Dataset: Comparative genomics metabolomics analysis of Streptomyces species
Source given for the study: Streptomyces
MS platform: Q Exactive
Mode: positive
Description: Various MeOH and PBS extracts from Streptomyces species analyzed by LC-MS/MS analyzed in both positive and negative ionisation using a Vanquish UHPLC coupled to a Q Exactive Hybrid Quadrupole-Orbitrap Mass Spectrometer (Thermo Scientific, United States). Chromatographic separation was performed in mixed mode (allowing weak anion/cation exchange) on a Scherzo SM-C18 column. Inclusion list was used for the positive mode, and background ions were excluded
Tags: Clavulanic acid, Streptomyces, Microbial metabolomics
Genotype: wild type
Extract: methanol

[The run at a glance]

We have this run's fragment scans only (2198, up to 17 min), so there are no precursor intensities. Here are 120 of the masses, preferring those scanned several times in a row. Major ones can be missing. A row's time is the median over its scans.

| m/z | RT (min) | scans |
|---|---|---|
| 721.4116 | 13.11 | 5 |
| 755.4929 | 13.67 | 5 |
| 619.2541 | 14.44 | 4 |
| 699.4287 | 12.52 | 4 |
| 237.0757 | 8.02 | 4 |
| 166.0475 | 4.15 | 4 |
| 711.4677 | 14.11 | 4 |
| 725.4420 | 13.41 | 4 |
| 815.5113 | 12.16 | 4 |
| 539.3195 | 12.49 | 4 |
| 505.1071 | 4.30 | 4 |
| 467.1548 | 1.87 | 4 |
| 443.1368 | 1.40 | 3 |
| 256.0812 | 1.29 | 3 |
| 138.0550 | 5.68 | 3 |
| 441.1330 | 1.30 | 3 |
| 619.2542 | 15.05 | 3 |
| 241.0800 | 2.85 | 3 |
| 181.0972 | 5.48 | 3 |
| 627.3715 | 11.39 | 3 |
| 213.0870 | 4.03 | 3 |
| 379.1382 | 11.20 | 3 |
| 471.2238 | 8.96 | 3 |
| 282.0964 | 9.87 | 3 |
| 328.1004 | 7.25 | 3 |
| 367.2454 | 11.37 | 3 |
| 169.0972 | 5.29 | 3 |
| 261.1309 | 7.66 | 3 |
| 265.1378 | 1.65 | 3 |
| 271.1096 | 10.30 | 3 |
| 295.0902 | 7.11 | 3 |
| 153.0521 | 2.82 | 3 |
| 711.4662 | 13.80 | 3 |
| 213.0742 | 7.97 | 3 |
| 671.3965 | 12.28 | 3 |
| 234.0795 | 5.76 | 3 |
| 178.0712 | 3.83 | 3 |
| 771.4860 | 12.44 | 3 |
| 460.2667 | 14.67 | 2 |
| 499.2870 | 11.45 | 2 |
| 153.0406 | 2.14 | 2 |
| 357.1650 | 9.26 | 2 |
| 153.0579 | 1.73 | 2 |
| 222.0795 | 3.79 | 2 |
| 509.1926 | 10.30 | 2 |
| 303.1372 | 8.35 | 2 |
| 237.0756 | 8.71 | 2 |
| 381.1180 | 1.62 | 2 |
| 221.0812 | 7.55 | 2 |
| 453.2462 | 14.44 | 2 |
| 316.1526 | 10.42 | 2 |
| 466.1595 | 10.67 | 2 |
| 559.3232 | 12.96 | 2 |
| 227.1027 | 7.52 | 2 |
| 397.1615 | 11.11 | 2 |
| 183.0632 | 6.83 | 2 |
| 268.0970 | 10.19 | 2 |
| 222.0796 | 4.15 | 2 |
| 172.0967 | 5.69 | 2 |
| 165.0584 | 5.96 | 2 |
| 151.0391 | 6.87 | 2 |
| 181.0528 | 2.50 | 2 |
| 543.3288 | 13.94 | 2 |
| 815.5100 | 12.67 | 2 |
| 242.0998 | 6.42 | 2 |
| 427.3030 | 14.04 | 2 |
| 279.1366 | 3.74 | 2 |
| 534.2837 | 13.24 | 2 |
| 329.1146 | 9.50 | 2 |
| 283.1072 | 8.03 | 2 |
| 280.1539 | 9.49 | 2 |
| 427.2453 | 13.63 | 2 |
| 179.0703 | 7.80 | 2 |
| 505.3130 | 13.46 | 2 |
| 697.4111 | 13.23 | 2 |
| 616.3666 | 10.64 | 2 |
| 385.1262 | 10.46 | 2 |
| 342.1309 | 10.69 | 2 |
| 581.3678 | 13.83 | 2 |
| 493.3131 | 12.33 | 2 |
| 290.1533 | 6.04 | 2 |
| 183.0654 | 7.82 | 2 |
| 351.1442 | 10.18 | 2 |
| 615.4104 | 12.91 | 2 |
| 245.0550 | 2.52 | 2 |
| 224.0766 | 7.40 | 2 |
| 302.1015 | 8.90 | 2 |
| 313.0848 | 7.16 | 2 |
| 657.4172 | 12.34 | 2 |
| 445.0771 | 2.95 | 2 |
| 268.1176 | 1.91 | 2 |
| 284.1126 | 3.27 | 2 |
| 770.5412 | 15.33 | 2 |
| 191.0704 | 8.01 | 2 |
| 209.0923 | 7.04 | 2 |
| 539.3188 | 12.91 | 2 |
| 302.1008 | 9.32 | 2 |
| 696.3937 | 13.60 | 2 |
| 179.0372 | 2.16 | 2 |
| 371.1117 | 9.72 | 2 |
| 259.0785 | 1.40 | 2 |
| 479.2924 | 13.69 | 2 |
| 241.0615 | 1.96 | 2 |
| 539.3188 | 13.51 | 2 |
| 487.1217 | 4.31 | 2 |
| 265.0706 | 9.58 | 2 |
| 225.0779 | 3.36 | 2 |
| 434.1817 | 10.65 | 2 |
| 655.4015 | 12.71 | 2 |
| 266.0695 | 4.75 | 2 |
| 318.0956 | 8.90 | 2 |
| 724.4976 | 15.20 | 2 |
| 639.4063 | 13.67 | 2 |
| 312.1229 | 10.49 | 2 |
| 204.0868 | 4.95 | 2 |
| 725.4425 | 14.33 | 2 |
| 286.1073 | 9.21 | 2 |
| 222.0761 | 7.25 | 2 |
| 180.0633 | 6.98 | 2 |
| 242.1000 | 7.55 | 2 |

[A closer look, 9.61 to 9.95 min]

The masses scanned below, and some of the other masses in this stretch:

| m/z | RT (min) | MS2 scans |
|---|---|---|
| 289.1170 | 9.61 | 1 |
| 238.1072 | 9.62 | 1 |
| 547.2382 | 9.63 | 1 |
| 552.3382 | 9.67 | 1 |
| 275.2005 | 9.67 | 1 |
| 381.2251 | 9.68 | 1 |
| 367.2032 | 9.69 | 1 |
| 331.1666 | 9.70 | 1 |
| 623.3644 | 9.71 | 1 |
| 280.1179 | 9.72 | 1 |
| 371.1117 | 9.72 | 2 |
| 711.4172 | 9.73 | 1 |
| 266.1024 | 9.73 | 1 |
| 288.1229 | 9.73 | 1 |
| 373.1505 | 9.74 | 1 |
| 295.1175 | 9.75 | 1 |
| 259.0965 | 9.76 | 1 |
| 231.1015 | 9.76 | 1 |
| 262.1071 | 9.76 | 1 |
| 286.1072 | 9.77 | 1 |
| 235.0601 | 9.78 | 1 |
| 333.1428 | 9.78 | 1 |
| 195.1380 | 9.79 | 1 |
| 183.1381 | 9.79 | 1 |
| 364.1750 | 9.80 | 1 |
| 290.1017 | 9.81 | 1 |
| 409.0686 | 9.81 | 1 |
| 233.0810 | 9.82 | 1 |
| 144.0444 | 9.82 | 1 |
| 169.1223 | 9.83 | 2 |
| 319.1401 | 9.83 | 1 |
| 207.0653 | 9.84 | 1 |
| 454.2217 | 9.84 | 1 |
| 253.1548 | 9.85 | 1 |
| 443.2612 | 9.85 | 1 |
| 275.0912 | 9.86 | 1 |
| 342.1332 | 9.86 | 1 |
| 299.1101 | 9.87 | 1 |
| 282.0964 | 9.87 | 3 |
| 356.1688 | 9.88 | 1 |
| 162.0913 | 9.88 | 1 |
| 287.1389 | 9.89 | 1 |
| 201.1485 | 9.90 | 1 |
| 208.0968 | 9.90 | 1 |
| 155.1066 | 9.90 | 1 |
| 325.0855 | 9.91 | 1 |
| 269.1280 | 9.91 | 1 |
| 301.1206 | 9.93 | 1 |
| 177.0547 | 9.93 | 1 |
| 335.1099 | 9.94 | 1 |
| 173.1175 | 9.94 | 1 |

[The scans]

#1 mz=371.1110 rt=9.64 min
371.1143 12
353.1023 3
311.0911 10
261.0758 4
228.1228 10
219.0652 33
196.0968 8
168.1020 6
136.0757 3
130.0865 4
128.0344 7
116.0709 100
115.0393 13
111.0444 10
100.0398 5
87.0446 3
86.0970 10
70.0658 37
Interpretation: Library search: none. No confident formula. Fragments with one fitting formula: 128.0344 C5H6NO3+, 116.0709 C5H10NO2+, 115.0393 C5H7O3+, 111.0444 C6H7O2+, 86.0970 C5H12N+, 70.0658 C4H8N+.

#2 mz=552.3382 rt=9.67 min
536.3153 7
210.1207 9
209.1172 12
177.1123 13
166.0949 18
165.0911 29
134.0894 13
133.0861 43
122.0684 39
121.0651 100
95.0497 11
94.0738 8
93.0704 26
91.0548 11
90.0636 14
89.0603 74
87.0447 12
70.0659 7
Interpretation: [M+NH4]+ of C26H46O11; a weak lead is OCCOCCOCCOCCOCCOCCOCCOCCOCCOCCOc1ccccc1 or something close to it. Confidence 0.52.
Structure candidates for C26H46O11 [M+NH4]+, most likely first:
  OCCOCCOCCOCCOCCOCCOCCOCCOCCOCCOc1ccccc1 0.42
  other 0.58
Peak formulas, by exact mass:
  209.1172 C12H17O3+
  177.1123 C8H17O4+
  165.0911 C10H13O2+
  133.0861 C6H13O3+
  121.0651 C8H9O+
  95.0497 C6H7O+
  93.0704 C7H9+
  91.0548 C7H7+
  89.0603 C4H9O2+
  87.0447 C4H7O2+

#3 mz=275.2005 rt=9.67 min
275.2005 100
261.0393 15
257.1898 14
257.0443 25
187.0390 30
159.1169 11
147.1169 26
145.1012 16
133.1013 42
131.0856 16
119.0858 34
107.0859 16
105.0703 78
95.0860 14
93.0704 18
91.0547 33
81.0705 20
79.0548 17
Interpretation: Precursor ion composition C18H27O2+; no structure assigned.
Peak formulas, by exact mass:
  275.2005 C18H27O2+ (precursor)
  257.1898 C18H25O+ loss of H2O
  159.1169 C12H15+
  147.1169 C11H15+
  145.1012 C11H13+
  133.1013 C10H13+
  131.0856 C10H11+
  119.0858 C9H11+
  107.0859 C8H11+
  105.0703 C8H9+
  95.0860 C7H11+
  93.0704 C7H9+
  91.0547 C7H7+
  81.0705 C6H9+
  79.0548 C6H7+

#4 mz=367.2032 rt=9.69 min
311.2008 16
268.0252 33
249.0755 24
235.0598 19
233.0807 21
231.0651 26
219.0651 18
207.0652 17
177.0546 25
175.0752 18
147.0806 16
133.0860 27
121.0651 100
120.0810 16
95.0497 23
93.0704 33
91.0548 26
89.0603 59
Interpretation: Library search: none. No confident formula. Fragments with one fitting formula: 133.0860 C6H13O3+, 121.0651 C8H9O+, 120.0810 C8H10N+, 95.0497 C6H7O+, 93.0704 C7H9+, 91.0548 C7H7+, 89.0603 C4H9O2+.

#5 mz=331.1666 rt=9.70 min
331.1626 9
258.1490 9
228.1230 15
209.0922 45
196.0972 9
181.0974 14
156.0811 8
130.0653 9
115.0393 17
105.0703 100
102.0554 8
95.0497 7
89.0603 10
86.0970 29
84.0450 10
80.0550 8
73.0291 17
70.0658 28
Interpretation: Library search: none. No confident formula. Fragments with one fitting formula: 156.0811 C11H10N+, 130.0653 C9H8N+, 115.0393 C5H7O3+, 105.0703 C8H9+, 102.0554 C4H8NO2+, 95.0497 C6H7O+, 89.0603 C4H9O2+, 86.0970 C5H12N+, 84.0450 C4H6NO+, 73.0291 C3H5O2+, 70.0658 C4H8N+.

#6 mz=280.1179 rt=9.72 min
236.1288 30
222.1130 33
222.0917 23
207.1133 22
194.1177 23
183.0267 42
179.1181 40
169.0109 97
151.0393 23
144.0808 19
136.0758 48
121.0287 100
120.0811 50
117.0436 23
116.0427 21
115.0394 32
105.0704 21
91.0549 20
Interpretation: Ion C14H18NO5+, likely [M+H]+ of C14H17NO5; structure open. Confidence 0.74.
Peak formulas, by exact mass:
  236.1288 C13H18NO3+ loss of CO2
  222.1130 C12H16NO3+ loss of C2H2O2
  194.1177 C11H16NO2+ loss of C3H2O3
  151.0393 C8H7O3+
  144.0808 C10H10N+
  136.0758 C8H10NO+
  121.0287 C7H5O2+
  120.0811 C8H10N+
  115.0394 C5H7O3+
  105.0704 C8H9+
  91.0549 C7H7+

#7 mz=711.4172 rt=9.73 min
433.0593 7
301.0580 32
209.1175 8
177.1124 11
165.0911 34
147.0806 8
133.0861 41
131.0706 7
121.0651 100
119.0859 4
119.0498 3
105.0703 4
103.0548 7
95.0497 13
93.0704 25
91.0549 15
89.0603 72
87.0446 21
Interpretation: Tentatively OCCOCCOCCOCCOCCOCCOCCOCCOCCOCCOCCOCCOCCOCCOc1ccccc1 (C34H62O15, [M+H]+). Confidence 0.62. Class: Phenol ethers.
Structure candidates for C34H62O15 [M+H]+, most likely first:
  OCCOCCOCCOCCOCCOCCOCCOCCOCCOCCOCCOCCOCCOCCOc1ccccc1 0.62
  other 0.38
Peak formulas, by exact mass:
  209.1175 C12H17O3+
  177.1124 C8H17O4+
  165.0911 C10H13O2+
  147.0806 C10H11O+
  133.0861 C6H13O3+
  131.0706 C6H11O3+
  121.0651 C8H9O+
  119.0859 C9H11+
  103.0548 C8H7+
  95.0497 C6H7O+
  93.0704 C7H9+
  91.0549 C7H7+
  89.0603 C4H9O2+
  87.0446 C4H7O2+

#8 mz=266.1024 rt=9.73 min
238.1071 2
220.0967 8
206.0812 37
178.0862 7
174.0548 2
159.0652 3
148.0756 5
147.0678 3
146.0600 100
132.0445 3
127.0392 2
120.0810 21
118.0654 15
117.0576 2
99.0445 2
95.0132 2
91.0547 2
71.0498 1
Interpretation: The ion is C13H16NO5+. Confidence 0.99.
Peak formulas, by exact mass:
  220.0967 C12H14NO3+ loss of CH2O2
  206.0812 C11H12NO3+ loss of C2H4O2
  178.0862 C10H12NO2+ loss of C3H4O3
  148.0756 C9H10NO+
  146.0600 C9H8NO+
  120.0810 C8H10N+
  118.0654 C8H8N+

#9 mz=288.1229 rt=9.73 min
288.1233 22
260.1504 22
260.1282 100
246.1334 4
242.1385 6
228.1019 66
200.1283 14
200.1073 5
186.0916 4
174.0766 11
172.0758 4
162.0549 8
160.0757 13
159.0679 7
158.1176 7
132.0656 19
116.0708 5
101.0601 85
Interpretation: The ion is C16H18NO4+. Confidence 0.99.
Peak formulas, by exact mass:
  288.1233 C16H18NO4+ (precursor)
  260.1282 C15H18NO3+ loss of CO
  228.1019 C14H14NO2+ loss of C2H4O2
  200.1073 C13H14NO+ loss of C3H4O3
  174.0766 C7H12NO4+
  172.0758 C11H10NO+
  162.0549 C9H8NO2+
  160.0757 C10H10NO+
  132.0656 C5H10NO3+
  116.0708 C5H10NO2+
  101.0601 C5H9O2+

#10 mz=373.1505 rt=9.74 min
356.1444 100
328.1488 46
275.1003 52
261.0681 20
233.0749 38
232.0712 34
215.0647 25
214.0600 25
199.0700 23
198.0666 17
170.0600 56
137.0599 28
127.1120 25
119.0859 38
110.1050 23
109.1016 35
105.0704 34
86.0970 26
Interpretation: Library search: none. No confident formula. Fragments with one fitting formula: 127.1120 C8H15O+, 119.0859 C9H11+, 109.1016 C8H13+, 105.0704 C8H9+, 86.0970 C5H12N+.

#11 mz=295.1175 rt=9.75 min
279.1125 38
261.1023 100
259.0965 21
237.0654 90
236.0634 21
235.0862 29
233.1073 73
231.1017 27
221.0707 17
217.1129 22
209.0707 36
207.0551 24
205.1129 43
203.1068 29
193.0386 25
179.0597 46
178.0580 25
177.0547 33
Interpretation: Probably not a sample metabolite as such: calcium adduct ion, CaC10H22N3O3Na+. Confidence 0.52.

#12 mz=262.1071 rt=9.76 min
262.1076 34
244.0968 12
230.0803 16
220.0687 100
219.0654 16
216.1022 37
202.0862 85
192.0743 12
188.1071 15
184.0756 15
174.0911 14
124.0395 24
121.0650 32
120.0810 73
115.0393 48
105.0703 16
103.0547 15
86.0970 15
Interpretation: The ion is C14H16NO4+. Confidence 1.00. Class: Carboxylic acids and derivatives.
Peak formulas, by exact mass:
  262.1076 C14H16NO4+ (precursor)
  244.0968 C14H14NO3+ loss of H2O
  219.0654 C12H11O4+ loss of C2H5N
  216.1022 C13H14NO2+ loss of CH2O2
  202.0862 C12H12NO2+ loss of C2H4O2
  188.1071 C12H14NO+ loss of C2H2O3
  184.0756 C12H10NO+ loss of C2H6O3
  174.0911 C11H12NO+ loss of C3H4O3
  124.0395 C6H6NO2+
  121.0650 C8H9O+
  120.0810 C8H10N+
  115.0393 C5H7O3+
  105.0703 C8H9+
  103.0547 C8H7+

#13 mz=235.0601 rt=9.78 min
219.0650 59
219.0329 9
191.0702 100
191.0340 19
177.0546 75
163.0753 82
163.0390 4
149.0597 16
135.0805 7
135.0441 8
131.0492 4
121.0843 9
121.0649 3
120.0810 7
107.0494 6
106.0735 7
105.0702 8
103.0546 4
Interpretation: Ion C12H11O5+, likely [M+H]+ of C12H10O5; structure open. Confidence 0.82.
Peak formulas, by exact mass:
  191.0702 C11H11O3+ loss of CO2
  191.0340 C10H7O4+ loss of C2H4O
  177.0546 C10H9O3+ loss of C2H2O2
  163.0753 C10H11O2+ loss of C2O3
  163.0390 C9H7O3+ loss of C3H4O2
  149.0597 C9H9O2+ loss of C3H2O3
  135.0805 C9H11O+ loss of C3O4
  135.0441 C8H7O2+
  107.0494 C7H7O+
  105.0702 C8H9+
  103.0546 C8H7+

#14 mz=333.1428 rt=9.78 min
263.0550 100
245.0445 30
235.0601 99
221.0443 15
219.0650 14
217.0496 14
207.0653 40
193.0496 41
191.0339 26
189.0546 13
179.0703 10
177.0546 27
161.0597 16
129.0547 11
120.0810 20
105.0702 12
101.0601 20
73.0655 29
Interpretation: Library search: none. No confident formula. Fragments with one fitting formula: 129.0547 C6H9O3+, 120.0810 C8H10N+, 105.0702 C8H9+, 101.0601 C5H9O2+, 73.0655 C4H9O+.

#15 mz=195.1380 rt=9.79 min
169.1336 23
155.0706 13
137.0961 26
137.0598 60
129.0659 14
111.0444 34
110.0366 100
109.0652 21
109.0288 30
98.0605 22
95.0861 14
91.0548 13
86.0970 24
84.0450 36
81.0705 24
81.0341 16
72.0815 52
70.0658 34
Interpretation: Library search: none. No confident formula. Fragments with one fitting formula: 137.0961 C9H13O+, 111.0444 C6H7O2+, 109.0652 C7H9O+, 109.0288 C6H5O2+, 95.0861 C7H11+, 91.0548 C7H7+, 86.0970 C5H12N+, 81.0705 C6H9+, 81.0341 C5H5O+, 72.0815 C4H10N+.

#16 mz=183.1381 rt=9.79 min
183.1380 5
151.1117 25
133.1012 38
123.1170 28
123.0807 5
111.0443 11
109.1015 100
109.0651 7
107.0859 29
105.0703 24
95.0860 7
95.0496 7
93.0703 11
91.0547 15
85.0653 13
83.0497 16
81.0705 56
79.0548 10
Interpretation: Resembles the [M+H-H2O]+ spectrum of 3-hydroxy-4-decenoic acid (CCCCCC=CC(O)CC(=O)O, m/z 169.1223); the precursor differs by +CH2. Ion formula C11H19O2+. Probably one more CH2 (methylated form or homolog); the site is not known. Treat the relationship as a lead only.
Peak formulas, by exact mass:
  183.1380 C11H19O2+ (precursor)
  151.1117 C10H15O+ loss of CH4O
  133.1012 C10H13+
  123.1170 C9H15+ loss of C2H4O2
  123.0807 C8H11O+ loss of C3H8O
  111.0443 C6H7O2+ loss of C5H12
  109.1015 C8H13+ loss of C3H6O2
  109.0651 C7H9O+ loss of C4H10O
  107.0859 C8H11+ loss of C3H8O2
  105.0703 C8H9+
  95.0860 C7H11+ loss of C4H8O2
  95.0496 C6H7O+ loss of C5H12O
  93.0703 C7H9+ loss of C4H10O2
  91.0547 C7H7+
  85.0653 C5H9O+ loss of C6H10O
  83.0497 C5H7O+
  81.0705 C6H9+
  79.0548 C6H7+

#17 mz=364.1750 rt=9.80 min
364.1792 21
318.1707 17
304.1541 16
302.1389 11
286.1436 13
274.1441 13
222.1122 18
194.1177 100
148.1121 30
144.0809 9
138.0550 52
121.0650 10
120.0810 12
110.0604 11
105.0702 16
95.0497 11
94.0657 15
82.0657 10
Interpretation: Ion C19H26NO6+, likely [M+H]+ of C19H25NO6; structure open. A better scan would help confirm this. Confidence 0.73.
Structure candidates for C19H25NO6 [M+H]+, most likely first:
  CC=CC=CC=CC(O)=C1C(=O)C(CC(O)(C(=O)O)C(C)C)N(C)C1=O (in silico) 0.17
  other 0.83
Peak formulas, by exact mass:
  364.1792 C19H26NO6+ (precursor)
  318.1707 C18H24NO4+ loss of CH2O2
  304.1541 C17H22NO4+ loss of C2H4O2
  302.1389 C17H20NO4+ loss of C2H6O2
  286.1436 C17H20NO3+ loss of C2H6O3
  274.1441 C16H20NO3+ loss of C3H6O3
  222.1122 C12H16NO3+
  194.1177 C11H16NO2+
  148.1121 C10H14N+
  144.0809 C10H10N+
  138.0550 C7H8NO2+
  121.0650 C8H9O+
  120.0810 C8H10N+
  110.0604 C6H8NO+
  105.0702 C8H9+
  95.0497 C6H7O+
  94.0657 C6H8N+
  82.0657 C5H8N+

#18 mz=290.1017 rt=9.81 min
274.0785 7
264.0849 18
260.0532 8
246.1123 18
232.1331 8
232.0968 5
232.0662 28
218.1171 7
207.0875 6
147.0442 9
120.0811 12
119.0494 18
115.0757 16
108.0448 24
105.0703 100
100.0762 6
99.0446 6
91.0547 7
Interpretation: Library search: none. Tentative formulas, best first: C15H16NO5+ 0.53. If right, neutral C15H15NO5, [M+H]+. Assuming C15H16NO5+: assigned product ions: 246.1123 C14H16NO3+, 232.0968 C13H14NO3+, 147.0442 C9H7O2+, 120.0811 C8H10N+, 119.0494 C8H7O+, 115.0757 C6H11O2+, 108.0448 C6H6NO+, 105.0703 C8H9+, 100.0762 C5H10NO+, 99.0446 C5H7O2+, 91.0547 C7H7+. Losses from the precursor: CO2 to 246.1123.

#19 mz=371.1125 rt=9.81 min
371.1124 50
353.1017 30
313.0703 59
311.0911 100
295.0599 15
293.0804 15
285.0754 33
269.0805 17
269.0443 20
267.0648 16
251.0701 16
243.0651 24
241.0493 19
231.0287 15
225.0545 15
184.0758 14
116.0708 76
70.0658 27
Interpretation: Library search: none. No confident formula. Losses from the precursor: H2O to 353.1017, C2H4O2 to 311.0911, C6H10O4 to 225.0545. Fragments with one fitting formula: 116.0708 C5H10NO2+, 70.0658 C4H8N+.

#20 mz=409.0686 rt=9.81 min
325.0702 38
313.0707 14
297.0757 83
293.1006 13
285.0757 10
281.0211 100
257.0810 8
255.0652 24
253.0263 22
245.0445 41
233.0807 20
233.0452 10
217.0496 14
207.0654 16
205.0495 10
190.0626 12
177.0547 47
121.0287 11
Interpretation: Likely metal adduct ion. Confidence 0.61.

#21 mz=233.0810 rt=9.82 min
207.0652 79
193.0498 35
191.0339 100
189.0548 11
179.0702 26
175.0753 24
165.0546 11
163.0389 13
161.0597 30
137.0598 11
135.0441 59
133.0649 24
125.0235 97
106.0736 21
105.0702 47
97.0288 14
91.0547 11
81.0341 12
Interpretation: The ion is C13H13O4+. Confidence 1.00.
Peak formulas, by exact mass:
  207.0652 C11H11O4+ loss of C2H2
  193.0498 C10H9O4+ loss of C3H4
  191.0339 C10H7O4+ loss of C3H6
  189.0548 C11H9O3+ loss of C2H4O
  179.0702 C10H11O3+ loss of C3H2O
  175.0753 C11H11O2+ loss of C2H2O2
  165.0546 C9H9O3+ loss of C4H4O
  163.0389 C9H7O3+ loss of C4H6O
  161.0597 C10H9O2+ loss of C3H4O2
  137.0598 C8H9O2+ loss of C5H4O2
  135.0441 C8H7O2+ loss of C5H6O2
  133.0649 C9H9O+
  125.0235 C6H5O3+
  105.0702 C8H9+
  97.0288 C5H5O2+
  91.0547 C7H7+
  81.0341 C5H5O+

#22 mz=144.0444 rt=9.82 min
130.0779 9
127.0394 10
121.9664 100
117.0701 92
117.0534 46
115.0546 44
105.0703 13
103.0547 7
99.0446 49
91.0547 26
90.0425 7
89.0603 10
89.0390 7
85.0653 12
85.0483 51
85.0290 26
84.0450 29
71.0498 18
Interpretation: Best ion formula, uncertain: C9H6NO+. The call may need more than this one scan. Some main peaks are unassigned, so the spectrum may be mixed.

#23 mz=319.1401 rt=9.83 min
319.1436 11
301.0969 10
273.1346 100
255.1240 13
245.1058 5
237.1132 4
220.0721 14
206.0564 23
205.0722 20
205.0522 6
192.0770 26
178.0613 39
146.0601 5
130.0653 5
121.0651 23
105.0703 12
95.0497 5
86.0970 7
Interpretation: Ion C15H19N4O4+, likely [M+H]+ of C15H18N4O4; structure open. Confidence 0.83.
Peak formulas, by exact mass:
  319.1436 C15H19N4O4+ (precursor)
  273.1346 C14H17N4O2+ loss of CH2O2
  255.1240 C14H15N4O+ loss of CH2O2 + H2O
  220.0721 C10H10N3O3+ loss of C5H9NO
  206.0564 C9H8N3O3+
  205.0722 C9H9N4O2+
  192.0770 C9H10N3O2+
  178.0613 C8H8N3O2+
  146.0601 C9H8NO+
  130.0653 C9H8N+
  121.0651 C8H9O+
  105.0703 C8H9+
  95.0497 C6H7O+
  86.0970 C5H12N+

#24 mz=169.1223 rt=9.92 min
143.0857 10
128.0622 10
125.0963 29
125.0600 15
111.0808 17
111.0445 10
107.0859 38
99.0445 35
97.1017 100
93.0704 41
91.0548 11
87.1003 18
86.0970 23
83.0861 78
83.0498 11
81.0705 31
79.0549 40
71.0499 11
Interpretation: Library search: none. No confident formula. Fragments with one fitting formula: 125.0963 C8H13O+, 125.0600 C7H9O2+, 111.0808 C7H11O+, 111.0445 C6H7O2+, 107.0859 C8H11+, 99.0445 C5H7O2+, 97.1017 C7H13+, 93.0704 C7H9+, 83.0861 C6H11+, 83.0498 C5H7O+, 81.0705 C6H9+, 79.0549 C6H7+, 71.0499 C4H7O+.

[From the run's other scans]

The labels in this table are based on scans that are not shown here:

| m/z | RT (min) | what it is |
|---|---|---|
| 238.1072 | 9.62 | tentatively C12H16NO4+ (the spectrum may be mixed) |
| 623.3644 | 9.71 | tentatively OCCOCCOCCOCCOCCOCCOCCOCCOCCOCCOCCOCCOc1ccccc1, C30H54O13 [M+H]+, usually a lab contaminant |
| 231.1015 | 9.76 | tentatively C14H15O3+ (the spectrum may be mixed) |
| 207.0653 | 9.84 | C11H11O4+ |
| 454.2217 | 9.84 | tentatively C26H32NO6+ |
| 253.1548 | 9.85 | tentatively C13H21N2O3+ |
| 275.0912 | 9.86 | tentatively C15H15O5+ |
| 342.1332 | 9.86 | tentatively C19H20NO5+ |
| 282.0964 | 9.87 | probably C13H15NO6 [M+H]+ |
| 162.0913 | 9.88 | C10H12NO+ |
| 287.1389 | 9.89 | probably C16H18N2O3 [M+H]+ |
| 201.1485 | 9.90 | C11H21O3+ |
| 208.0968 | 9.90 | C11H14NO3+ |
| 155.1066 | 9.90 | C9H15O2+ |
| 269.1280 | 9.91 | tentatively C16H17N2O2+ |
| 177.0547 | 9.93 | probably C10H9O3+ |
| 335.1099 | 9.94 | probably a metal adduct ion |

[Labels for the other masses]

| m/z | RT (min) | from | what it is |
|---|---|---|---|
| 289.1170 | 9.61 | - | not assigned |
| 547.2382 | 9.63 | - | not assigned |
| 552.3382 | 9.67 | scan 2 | tentatively OCCOCCOCCOCCOCCOCCOCCOCCOCCOCCOc1ccccc1 or an isomer, C26H46O11 [M+NH4]+, usually a lab contaminant |
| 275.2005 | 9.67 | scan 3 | C18H27O2+ |
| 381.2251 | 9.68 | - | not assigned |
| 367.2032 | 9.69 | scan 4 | not assigned |
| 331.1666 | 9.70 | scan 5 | not assigned |
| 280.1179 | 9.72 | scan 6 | probably C14H17NO5 [M+H]+ |
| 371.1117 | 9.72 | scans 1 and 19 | not assigned |
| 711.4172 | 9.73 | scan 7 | tentatively OCCOCCOCCOCCOCCOCCOCCOCCOCCOCCOCCOCCOCCOCCOc1ccccc1, C34H62O15 [M+H]+, usually a lab contaminant |
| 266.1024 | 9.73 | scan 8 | C13H16NO5+ |
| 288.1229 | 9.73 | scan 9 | C16H18NO4+ |
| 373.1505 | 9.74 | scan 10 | not assigned |
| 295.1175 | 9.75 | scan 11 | probably a calcium adduct ion |
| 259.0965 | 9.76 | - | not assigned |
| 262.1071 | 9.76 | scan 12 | C14H16NO4+ |
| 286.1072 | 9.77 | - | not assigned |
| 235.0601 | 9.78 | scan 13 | probably C12H10O5 [M+H]+ |
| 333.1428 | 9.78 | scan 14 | not assigned |
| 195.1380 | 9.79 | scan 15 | not assigned |
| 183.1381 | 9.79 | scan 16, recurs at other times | C11H19O2+ (perhaps background, or a peak's tail) |
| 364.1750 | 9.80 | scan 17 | probably C19H25NO6 [M+H]+ |
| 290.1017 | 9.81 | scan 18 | not assigned |
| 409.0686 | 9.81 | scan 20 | probably a metal adduct ion |
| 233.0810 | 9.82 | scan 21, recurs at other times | C13H13O4+ (perhaps background, or a peak's tail) |
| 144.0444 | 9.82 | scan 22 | tentatively C9H6NO+ (the spectrum may be mixed) |
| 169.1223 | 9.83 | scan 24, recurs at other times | not assigned (perhaps background, or a peak's tail) |
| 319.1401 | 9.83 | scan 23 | probably C15H18N4O4 [M+H]+ |
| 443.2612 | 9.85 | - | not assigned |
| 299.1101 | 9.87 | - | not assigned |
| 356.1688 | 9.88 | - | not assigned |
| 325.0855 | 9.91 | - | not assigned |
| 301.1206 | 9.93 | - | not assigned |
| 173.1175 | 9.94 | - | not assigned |